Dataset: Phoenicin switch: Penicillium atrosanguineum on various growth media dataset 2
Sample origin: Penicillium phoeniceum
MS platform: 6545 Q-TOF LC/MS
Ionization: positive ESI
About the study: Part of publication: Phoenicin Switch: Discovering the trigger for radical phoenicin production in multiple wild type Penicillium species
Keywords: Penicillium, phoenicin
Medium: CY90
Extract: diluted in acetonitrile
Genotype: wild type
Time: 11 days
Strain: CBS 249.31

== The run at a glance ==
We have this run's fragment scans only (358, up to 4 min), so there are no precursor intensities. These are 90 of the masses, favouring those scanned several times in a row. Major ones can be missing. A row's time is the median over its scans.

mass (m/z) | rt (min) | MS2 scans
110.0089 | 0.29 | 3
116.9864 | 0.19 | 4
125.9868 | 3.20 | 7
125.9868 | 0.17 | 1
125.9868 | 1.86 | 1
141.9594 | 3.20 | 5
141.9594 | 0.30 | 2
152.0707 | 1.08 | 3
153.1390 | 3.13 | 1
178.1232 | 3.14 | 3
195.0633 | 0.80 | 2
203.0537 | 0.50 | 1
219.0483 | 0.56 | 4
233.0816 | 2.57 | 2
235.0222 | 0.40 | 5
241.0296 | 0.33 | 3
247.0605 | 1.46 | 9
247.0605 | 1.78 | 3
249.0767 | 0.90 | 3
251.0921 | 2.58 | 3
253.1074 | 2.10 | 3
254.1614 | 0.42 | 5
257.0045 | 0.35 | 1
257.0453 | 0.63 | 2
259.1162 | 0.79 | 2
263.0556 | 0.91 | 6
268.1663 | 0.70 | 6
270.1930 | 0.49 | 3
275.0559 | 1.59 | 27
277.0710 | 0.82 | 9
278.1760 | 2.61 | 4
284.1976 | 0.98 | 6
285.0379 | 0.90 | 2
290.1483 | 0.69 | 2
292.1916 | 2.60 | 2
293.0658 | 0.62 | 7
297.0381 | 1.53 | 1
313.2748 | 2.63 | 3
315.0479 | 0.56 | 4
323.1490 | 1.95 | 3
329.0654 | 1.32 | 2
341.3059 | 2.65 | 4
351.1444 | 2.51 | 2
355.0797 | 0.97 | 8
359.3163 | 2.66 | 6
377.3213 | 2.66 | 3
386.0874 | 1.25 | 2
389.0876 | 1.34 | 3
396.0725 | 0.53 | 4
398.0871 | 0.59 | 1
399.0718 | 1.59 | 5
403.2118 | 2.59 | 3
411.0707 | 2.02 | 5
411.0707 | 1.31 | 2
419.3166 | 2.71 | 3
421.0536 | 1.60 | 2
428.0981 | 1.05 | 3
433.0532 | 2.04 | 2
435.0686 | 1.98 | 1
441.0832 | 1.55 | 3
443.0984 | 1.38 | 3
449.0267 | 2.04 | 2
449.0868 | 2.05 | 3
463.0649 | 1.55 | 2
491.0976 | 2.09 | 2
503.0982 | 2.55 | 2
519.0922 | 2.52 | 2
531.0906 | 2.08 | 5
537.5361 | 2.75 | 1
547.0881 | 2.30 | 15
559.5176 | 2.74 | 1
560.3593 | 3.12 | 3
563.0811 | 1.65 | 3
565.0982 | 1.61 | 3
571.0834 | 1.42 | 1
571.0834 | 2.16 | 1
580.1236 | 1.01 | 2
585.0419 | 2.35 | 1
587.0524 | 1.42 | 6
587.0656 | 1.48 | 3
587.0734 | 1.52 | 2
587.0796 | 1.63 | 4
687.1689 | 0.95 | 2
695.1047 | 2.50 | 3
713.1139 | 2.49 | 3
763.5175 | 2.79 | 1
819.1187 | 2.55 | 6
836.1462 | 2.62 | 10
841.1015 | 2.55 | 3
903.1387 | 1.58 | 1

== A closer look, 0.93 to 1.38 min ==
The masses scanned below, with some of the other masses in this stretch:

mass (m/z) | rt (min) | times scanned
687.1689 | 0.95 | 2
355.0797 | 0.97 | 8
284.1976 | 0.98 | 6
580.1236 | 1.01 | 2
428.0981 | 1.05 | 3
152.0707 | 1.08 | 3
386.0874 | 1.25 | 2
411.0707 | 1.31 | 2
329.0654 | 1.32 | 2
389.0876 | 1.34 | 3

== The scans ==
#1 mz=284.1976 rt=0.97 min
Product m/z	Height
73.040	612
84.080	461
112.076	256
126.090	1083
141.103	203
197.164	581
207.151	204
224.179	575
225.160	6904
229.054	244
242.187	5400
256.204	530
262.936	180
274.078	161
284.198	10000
Ion C14H26N3O3+, likely [M+H]+ of C14H25N3O3; structure open.
Annotated peaks: m/z 73.040 C2H5N2O+ | m/z 84.080 C5H10N+ | m/z 126.090 C7H12NO+ (loss of C7H14N2O2) | m/z 197.164 C11H21N2O+ (loss of C3H5NO2) | m/z 225.160 C12H21N2O2+ (loss of C2H5NO) | m/z 242.187 C12H24N3O2+ (loss of C2H2O) | m/z 256.204 C13H26N3O2+ (loss of CO) | m/z 284.198 C14H26N3O3+ (precursor)
Possible structures for C14H25N3O3 [M+H]+ (probability): CC(=O)NCCCCC1NC(=O)C(CC(C)C)NC1=O (in silico): 0.13 | something else: 0.87

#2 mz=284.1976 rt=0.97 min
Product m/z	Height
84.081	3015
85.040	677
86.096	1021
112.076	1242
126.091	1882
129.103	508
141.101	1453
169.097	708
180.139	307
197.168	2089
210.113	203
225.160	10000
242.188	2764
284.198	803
Ion C14H26N3O3+, likely [M+H]+ of C14H25N3O3; structure open.
Annotated peaks: m/z 84.081 C5H10N+ | m/z 85.040 C3H5N2O+ (loss of C11H21NO2) | m/z 86.096 C5H12N+ (loss of C9H14N2O3) | m/z 112.076 C6H10NO+ (loss of C8H16N2O2) | m/z 126.091 C7H12NO+ (loss of C7H14N2O2) | m/z 129.103 C6H13N2O+ (loss of C8H13NO2) | m/z 141.101 C7H13N2O+ (loss of C7H13NO2) | m/z 169.097 C8H13N2O2+ (loss of C6H13NO) | m/z 225.160 C12H21N2O2+ (loss of C2H5NO) | m/z 242.188 C12H24N3O2+ (loss of C2H2O) | m/z 284.198 C14H26N3O3+ (precursor)
Possible structures for C14H25N3O3 [M+H]+ (probability): CC(=O)NCCCCC1NC(=O)C(CC(C)C)NC1=O (in silico): 0.13 | something else: 0.87

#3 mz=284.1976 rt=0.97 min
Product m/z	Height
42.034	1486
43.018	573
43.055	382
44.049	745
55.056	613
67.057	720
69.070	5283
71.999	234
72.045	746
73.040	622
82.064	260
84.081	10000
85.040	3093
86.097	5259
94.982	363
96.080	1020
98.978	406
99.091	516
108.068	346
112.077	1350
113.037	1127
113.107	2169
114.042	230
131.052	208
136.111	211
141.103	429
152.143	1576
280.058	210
Composition C14H26N3O3+; not identified further. This scan alone may not settle the call.
Annotated peaks: m/z 42.034 C2H4N+ | m/z 43.018 C2H3O+ | m/z 44.049 C2H6N+ | m/z 55.056 C4H7+ | m/z 69.070 C5H9+ | m/z 72.045 C3H6NO+ | m/z 73.040 C2H5N2O+ | m/z 84.081 C5H10N+ | m/z 85.040 C3H5N2O+ (loss of C11H21NO2) | m/z 86.097 C5H12N+ (loss of C9H14N2O3) | m/z 96.080 C6H10N+ (loss of C8H16N2O3) | m/z 99.091 C5H11N2+ (loss of C9H15NO3) | m/z 112.077 C6H10NO+ (loss of C8H16N2O2) | m/z 113.037 C9H5+ | m/z 113.107 C6H13N2+ (loss of C8H13NO3) | m/z 141.103 C7H13N2O+ (loss of C7H13NO2) | m/z 152.143 C10H18N+ (loss of C4H8N2O3)
Possible structures for C14H25N3O3 [M+H]+ (probability): CC(=O)NCCCCC1NC(=O)C(CC(C)C)NC1=O (in silico): 0.12 | something else: 0.88

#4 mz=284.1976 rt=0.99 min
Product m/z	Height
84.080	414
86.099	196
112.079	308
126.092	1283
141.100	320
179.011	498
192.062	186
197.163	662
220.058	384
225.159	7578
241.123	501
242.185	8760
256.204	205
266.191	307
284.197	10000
Ion C14H26N3O3+, likely [M+H]+ of C14H25N3O3; structure open.
Annotated peaks: m/z 84.080 C5H10N+ | m/z 126.092 C7H12NO+ (loss of C7H14N2O2) | m/z 197.163 C11H21N2O+ (loss of C3H5NO2) | m/z 225.159 C12H21N2O2+ (loss of C2H5NO) | m/z 242.185 C12H24N3O2+ (loss of C2H2O) | m/z 284.197 C14H26N3O3+ (precursor)
Possible structures for C14H25N3O3 [M+H]+ (probability): CC(=O)NCCCCC1NC(=O)C(CC(C)C)NC1=O (in silico): 0.13 | something else: 0.87

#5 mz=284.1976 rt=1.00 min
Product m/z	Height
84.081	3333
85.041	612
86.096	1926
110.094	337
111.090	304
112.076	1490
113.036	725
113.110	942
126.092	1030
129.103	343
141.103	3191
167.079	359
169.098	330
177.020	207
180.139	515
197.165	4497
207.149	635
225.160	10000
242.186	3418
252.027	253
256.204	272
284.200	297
Ion C14H26N3O3+, likely [M+H]+ of C14H25N3O3; structure open.
Annotated peaks: m/z 84.081 C5H10N+ | m/z 85.041 C3H5N2O+ (loss of C11H21NO2) | m/z 86.096 C5H12N+ (loss of C9H14N2O3) | m/z 112.076 C6H10NO+ (loss of C8H16N2O2) | m/z 113.036 C4H5N2O2+ (loss of C10H21NO) | m/z 126.092 C7H12NO+ (loss of C7H14N2O2) | m/z 141.103 C7H13N2O+ (loss of C7H13NO2) | m/z 180.139 C11H18NO+ (loss of C3H8N2O2) | m/z 197.165 C11H21N2O+ (loss of C3H5NO2) | m/z 207.149 C12H19N2O+ (loss of C2H7NO2) | m/z 225.160 C12H21N2O2+ (loss of C2H5NO) | m/z 242.186 C12H24N3O2+ (loss of C2H2O)
Possible structures for C14H25N3O3 [M+H]+ (probability): CC(=O)NCCCCC1NC(=O)C(CC(C)C)NC1=O (in silico): 0.13 | something else: 0.87

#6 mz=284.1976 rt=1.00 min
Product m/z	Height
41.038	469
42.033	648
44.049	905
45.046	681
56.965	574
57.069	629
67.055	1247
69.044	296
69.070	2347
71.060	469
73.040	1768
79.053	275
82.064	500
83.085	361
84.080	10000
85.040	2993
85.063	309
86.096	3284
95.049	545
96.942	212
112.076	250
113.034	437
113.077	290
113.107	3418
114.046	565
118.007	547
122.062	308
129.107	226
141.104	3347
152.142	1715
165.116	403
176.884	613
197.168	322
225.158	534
Composition C14H26N3O3+; not identified further. This scan alone may not settle the call.
Annotated peaks: m/z 41.038 C3H5+ | m/z 42.033 C2H4N+ | m/z 44.049 C2H6N+ | m/z 57.069 C4H9+ | m/z 67.055 C5H7+ | m/z 69.070 C5H9+ | m/z 71.060 C3H7N2+ | m/z 73.040 C2H5N2O+ | m/z 82.064 C5H8N+ | m/z 84.080 C5H10N+ | m/z 85.040 C3H5N2O+ (loss of C11H21NO2) | m/z 86.096 C5H12N+ (loss of C9H14N2O3) | m/z 95.049 C6H7O+ (loss of C8H19N3O2) | m/z 113.034 C4H5N2O2+ (loss of C10H21NO) | m/z 113.107 C6H13N2+ (loss of C8H13NO3) | m/z 152.142 C10H18N+ (loss of C4H8N2O3) | m/z 225.158 C12H21N2O2+ (loss of C2H5NO)
Possible structures for C14H25N3O3 [M+H]+ (probability): CC(=O)NCCCCC1NC(=O)C(CC(C)C)NC1=O (in silico): 0.12 | something else: 0.88

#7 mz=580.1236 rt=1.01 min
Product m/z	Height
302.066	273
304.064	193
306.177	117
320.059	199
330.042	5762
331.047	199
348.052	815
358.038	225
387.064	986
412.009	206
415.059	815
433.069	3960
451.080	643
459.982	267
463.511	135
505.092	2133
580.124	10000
Ion formula probably C24H26N3O12S+. This scan alone may not settle the call.
Annotated peaks: m/z 451.080 C19H19N2O9S+ (loss of C5H7NO3) | m/z 505.092 C22H21N2O10S+ (loss of C2H5NO2) | m/z 580.124 C24H26N3O12S+ (precursor)

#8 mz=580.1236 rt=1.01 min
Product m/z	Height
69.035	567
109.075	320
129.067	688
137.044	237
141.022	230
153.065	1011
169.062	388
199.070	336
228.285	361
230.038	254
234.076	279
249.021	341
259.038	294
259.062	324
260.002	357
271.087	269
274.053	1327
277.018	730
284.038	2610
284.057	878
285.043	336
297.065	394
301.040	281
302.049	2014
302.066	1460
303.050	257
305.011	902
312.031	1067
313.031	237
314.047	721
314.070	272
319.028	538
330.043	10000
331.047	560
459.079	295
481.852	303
Ion formula probably C24H26N3O12S+.
Annotated peaks: m/z 69.035 C4H5O+ | m/z 129.067 C5H9N2O2+ | m/z 153.065 C7H9N2O2+

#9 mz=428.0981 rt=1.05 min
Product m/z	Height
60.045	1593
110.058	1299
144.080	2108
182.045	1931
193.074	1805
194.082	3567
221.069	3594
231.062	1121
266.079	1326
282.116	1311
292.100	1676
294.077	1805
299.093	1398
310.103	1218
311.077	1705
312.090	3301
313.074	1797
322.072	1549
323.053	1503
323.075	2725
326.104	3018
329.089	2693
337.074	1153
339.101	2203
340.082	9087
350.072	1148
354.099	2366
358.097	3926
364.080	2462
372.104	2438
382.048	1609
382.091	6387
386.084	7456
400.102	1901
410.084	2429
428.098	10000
Ion formula probably C21H18NO9+. This scan alone may not settle the call.
Annotated peaks: m/z 60.045 C2H6NO+ | m/z 110.058 C6H8NO+ | m/z 144.080 C10H10N+ | m/z 182.045 C8H8NO4+ | m/z 194.082 C10H12NO3+ | m/z 266.079 C16H12NO3+ (loss of C5H6O6) | m/z 294.077 C17H12NO4+ (loss of C4H6O5) | m/z 322.072 C18H12NO5+ (loss of C3H6O4) | m/z 323.053 C18H11O6+ (loss of C3H7NO3) | m/z 323.075 C15H15O8+ (loss of C6H3NO) | m/z 326.104 C18H16NO5+ (loss of C3H2O4) | m/z 337.074 C19H13O6+ (loss of C2H5NO3) | m/z 340.082 C18H14NO6+ (loss of C3H4O3) | m/z 354.099 C19H16NO6+ (loss of C2H2O3) | m/z 364.080 C20H14NO6+ (loss of CH2O2 + H2O) | m/z 372.104 C19H18NO7+ (loss of C2O2) | m/z 382.091 C20H16NO7+ (loss of CH2O2) | m/z 386.084 C19H16NO8+ (loss of C2H2O) | m/z 400.102 C20H18NO8+ (loss of CO) | m/z 410.084 C21H16NO8+ (loss of H2O) | m/z 428.098 C21H18NO9+ (precursor)

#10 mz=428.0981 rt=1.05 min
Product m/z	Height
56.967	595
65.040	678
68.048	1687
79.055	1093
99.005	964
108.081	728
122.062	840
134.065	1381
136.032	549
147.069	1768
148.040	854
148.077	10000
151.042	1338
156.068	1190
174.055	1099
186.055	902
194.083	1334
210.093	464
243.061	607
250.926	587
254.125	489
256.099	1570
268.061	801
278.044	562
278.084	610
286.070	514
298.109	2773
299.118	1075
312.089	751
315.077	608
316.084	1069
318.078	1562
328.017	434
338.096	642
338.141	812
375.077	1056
Ion formula probably C21H18NO9+. This scan alone may not settle the call.
Annotated peaks: m/z 65.040 C5H5+ | m/z 68.048 C4H6N+ | m/z 79.055 C6H7+ | m/z 108.081 C7H10N+ | m/z 148.040 C8H6NO2+ | m/z 174.055 C10H8NO2+ | m/z 186.055 C11H8NO2+ | m/z 256.099 C15H14NO3+ (loss of C6H4O6) | m/z 268.061 C15H10NO4+ (loss of C6H8O5) | m/z 286.070 C15H12NO5+ (loss of C6H6O4) | m/z 298.109 C17H16NO4+ (loss of C4H2O5) | m/z 312.089 C17H14NO5+ (loss of C4H4O4) | m/z 316.084 C16H14NO6+ (loss of C5H4O3)

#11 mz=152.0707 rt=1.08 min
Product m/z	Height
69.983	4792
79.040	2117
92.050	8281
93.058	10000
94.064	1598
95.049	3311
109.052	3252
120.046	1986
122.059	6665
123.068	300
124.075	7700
[M+H]+ of C8H9NO2; best candidate, uncertain: N-(4-methoxyphenyl)formamide, COc1ccc(NC=O)cc1. Likely class: Benzene and substituted derivatives.
Annotated peaks: m/z 92.050 C6H6N+ (loss of C2H4O2) | m/z 95.049 C6H7O+ (loss of C2H3NO) | m/z 120.046 C7H6NO+ (loss of CH4O) | m/z 122.059 C7H8NO+ (loss of CH2O) | m/z 124.075 C7H10NO+ (loss of CO)
Possible structures for C8H9NO2 [M+H]+ (probability): N-(4-methoxyphenyl)formamide, COc1ccc(NC=O)cc1: 0.64 | 4-(methoxyamino)benzaldehyde, CONc1ccc(C=O)cc1: 0.04 | something else: 0.32

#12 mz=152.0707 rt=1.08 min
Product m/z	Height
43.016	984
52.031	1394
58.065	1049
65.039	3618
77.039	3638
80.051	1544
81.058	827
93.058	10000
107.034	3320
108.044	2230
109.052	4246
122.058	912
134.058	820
Composition C8H10NO2+; not identified further. Likely class: Benzene and substituted derivatives.
Annotated peaks: m/z 43.016 C2H3O+ (loss of C6H7NO) | m/z 65.039 C5H5+ (loss of C3H5NO2) | m/z 77.039 C6H5+ (loss of C2H5NO2) | m/z 80.051 C5H6N+ (loss of C3H4O2) | m/z 108.044 C6H6NO+ (loss of C2H4O) | m/z 122.058 C7H8NO+ (loss of CH2O) | m/z 134.058 C8H8NO+ (loss of H2O)

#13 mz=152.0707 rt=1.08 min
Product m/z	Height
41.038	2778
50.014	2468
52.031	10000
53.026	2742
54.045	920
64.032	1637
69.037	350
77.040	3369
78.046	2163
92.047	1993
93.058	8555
Ion C8H10NO2+, likely [M+H]+ of C8H9NO2; structure open.
Annotated peaks: m/z 41.038 C3H5+ (loss of C5H5NO2) | m/z 77.040 C6H5+ (loss of C2H5NO2)
Possible structures for C8H9NO2 [M+H]+ (probability): 3-(3-pyridinyl)propanoic acid, O=C(O)CCc1cccnc1: 0.12 | Methyl 3-aminobenzoate, COC(=O)c1cccc(N)c1: 0.05 | something else: 0.83

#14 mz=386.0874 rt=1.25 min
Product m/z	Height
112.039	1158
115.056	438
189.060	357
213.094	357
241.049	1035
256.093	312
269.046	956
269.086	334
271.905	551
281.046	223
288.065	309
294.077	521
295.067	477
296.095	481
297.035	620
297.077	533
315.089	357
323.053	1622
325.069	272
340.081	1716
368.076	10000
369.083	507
Ion formula probably C19H16NO8+.
Annotated peaks: m/z 112.039 C5H6NO2+ | m/z 241.049 C14H9O4+ (loss of C5H7NO4) | m/z 294.077 C17H12NO4+ (loss of C2H4O4) | m/z 297.035 C16H9O6+ (loss of C3H7NO2) | m/z 297.077 C17H13O5+ (loss of C2H3NO3) | m/z 323.053 C18H11O6+ (loss of CH5NO2) | m/z 340.081 C18H14NO6+ (loss of CH2O2) | m/z 368.076 C19H14NO7+ (loss of H2O)

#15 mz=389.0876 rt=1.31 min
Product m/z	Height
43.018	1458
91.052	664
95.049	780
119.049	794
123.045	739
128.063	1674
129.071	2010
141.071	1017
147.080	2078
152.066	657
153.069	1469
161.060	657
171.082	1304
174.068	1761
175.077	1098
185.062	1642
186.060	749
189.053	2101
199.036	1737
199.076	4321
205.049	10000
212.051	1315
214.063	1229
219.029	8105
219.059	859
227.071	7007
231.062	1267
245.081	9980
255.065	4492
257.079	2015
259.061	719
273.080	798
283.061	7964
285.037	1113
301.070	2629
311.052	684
Ion C19H17O9+, likely [M+H]+ of C19H16O9; structure open.
Annotated peaks: m/z 43.018 C2H3O+ | m/z 95.049 C6H7O+ | m/z 119.049 C8H7O+ | m/z 123.045 C7H7O2+ | m/z 129.071 C10H9+ | m/z 141.071 C11H9+ | m/z 147.080 C10H11O+ | m/z 153.069 C12H9+ | m/z 161.060 C10H9O2+ | m/z 171.082 C12H11O+ | m/z 189.053 C11H9O3+ | m/z 199.076 C13H11O2+ (loss of C6H6O7) | m/z 205.049 C11H9O4+ (loss of C8H8O5) | m/z 219.029 C11H7O5+ (loss of C8H10O4) | m/z 227.071 C14H11O3+ (loss of C5H6O6) | m/z 231.062 C13H11O4+ (loss of C6H6O5) | m/z 245.081 C14H13O4+ (loss of C5H4O5) | m/z 255.065 C15H11O4+ (loss of C4H6O5) | m/z 257.079 C15H13O4+ (loss of C4H4O5) | m/z 259.061 C14H11O5+ (loss of C5H6O4) | m/z 283.061 C16H11O5+ (loss of C3H6O4) | m/z 285.037 C15H9O6+ (loss of C4H8O3) | m/z 301.070 C16H13O6+ (loss of C3H4O3) | m/z 311.052 C17H11O6+ (loss of C2H6O3)

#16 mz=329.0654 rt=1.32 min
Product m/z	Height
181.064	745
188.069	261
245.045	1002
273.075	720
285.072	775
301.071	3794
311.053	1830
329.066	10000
Ion C17H13O7+, likely [M+H]+ of C17H12O7; structure open.
Annotated peaks: m/z 181.064 C13H9O+ (loss of C4H4O6) | m/z 245.045 C13H9O5+ (loss of C4H4O2) | m/z 273.075 C15H13O5+ (loss of C2O2) | m/z 285.072 C16H13O5+ (loss of CO2) | m/z 301.071 C16H13O6+ (loss of CO) | m/z 311.053 C17H11O6+ (loss of H2O) | m/z 329.066 C17H13O7+ (precursor)
Possible structures for C17H12O7 [M+H]+ (probability): Aflatoxin M1, COc1cc2c(c3oc(=O)c4c(c13)CCC4=O)C1(O)C=COC1O2: 0.35 | Aflatoxin B1 exo-8,9-epoxide, COc1cc2c(c3oc(=O)c4c(c13)CCC4=O)C1C(O2)OC2OC21: 0.04 | something else: 0.61

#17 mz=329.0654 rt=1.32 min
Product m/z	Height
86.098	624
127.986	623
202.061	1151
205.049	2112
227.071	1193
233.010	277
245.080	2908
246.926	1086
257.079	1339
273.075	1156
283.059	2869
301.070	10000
Ion C17H13O7+, likely [M+H]+ of C17H12O7; structure open.
Annotated peaks: m/z 205.049 C11H9O4+ (loss of C6H4O3) | m/z 227.071 C14H11O3+ (loss of C3H2O4) | m/z 245.080 C14H13O4+ (loss of C3O3) | m/z 257.079 C15H13O4+ (loss of C2O3) | m/z 273.075 C15H13O5+ (loss of C2O2) | m/z 283.059 C16H11O5+ (loss of CH2O2) | m/z 301.070 C16H13O6+ (loss of CO)

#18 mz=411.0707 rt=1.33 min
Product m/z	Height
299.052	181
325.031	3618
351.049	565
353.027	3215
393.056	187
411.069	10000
Elutes with scan 15, and the two masses fit one molecule, C19H16O9, as [M+H]+ there and [M+Na]+ here. So this ion is probably C19H16NaO9+.
Annotated peaks: m/z 393.056 C19H14NaO8+ (loss of H2O) | m/z 411.069 C19H16NaO9+ (precursor)

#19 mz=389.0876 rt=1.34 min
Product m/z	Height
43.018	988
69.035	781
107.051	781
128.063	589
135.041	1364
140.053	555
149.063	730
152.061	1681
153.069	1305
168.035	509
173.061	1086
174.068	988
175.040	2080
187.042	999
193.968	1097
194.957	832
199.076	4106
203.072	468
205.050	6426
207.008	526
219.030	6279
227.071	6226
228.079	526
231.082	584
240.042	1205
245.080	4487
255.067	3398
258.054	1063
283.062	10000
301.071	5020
Ion C19H17O9+, likely [M+H]+ of C19H16O9; structure open.
Annotated peaks: m/z 43.018 C2H3O+ | m/z 69.035 C4H5O+ | m/z 153.069 C12H9+ | m/z 173.061 C11H9O2+ | m/z 175.040 C10H7O3+ | m/z 199.076 C13H11O2+ (loss of C6H6O7) | m/z 203.072 C12H11O3+ (loss of C7H6O6) | m/z 205.050 C11H9O4+ (loss of C8H8O5) | m/z 219.030 C11H7O5+ (loss of C8H10O4) | m/z 227.071 C14H11O3+ (loss of C5H6O6) | m/z 231.082 C17H11O+ (loss of C2H6O8) | m/z 245.080 C14H13O4+ (loss of C5H4O5) | m/z 255.067 C15H11O4+ (loss of C4H6O5) | m/z 283.062 C16H11O5+ (loss of C3H6O4) | m/z 301.071 C16H13O6+ (loss of C3H4O3)

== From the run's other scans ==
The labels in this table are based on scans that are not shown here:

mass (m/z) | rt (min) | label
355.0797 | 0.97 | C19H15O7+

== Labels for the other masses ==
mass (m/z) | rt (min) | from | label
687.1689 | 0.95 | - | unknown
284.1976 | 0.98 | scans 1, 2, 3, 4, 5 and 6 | probably C14H25N3O3 [M+H]+
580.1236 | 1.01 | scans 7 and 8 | tentatively C24H26N3O12S+
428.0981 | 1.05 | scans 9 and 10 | tentatively C21H18NO9+
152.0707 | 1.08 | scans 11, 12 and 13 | tentatively N-(4-methoxyphenyl)formamide, C8H9NO2 [M+H]+
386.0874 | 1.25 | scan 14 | tentatively C19H16NO8+
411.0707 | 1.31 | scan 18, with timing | probably [M+Na]+ of the molecule that gives 389.0876 (C19H16O9)
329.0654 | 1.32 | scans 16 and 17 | probably C17H12O7 [M+H]+
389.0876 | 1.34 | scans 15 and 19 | probably C19H16O9 [M+H]+

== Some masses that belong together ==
- At 1.34 min, 2 masses probably come from one molecule, C19H16O9: 389.0876 [M+H]+ and 411.0707 [M+Na]+.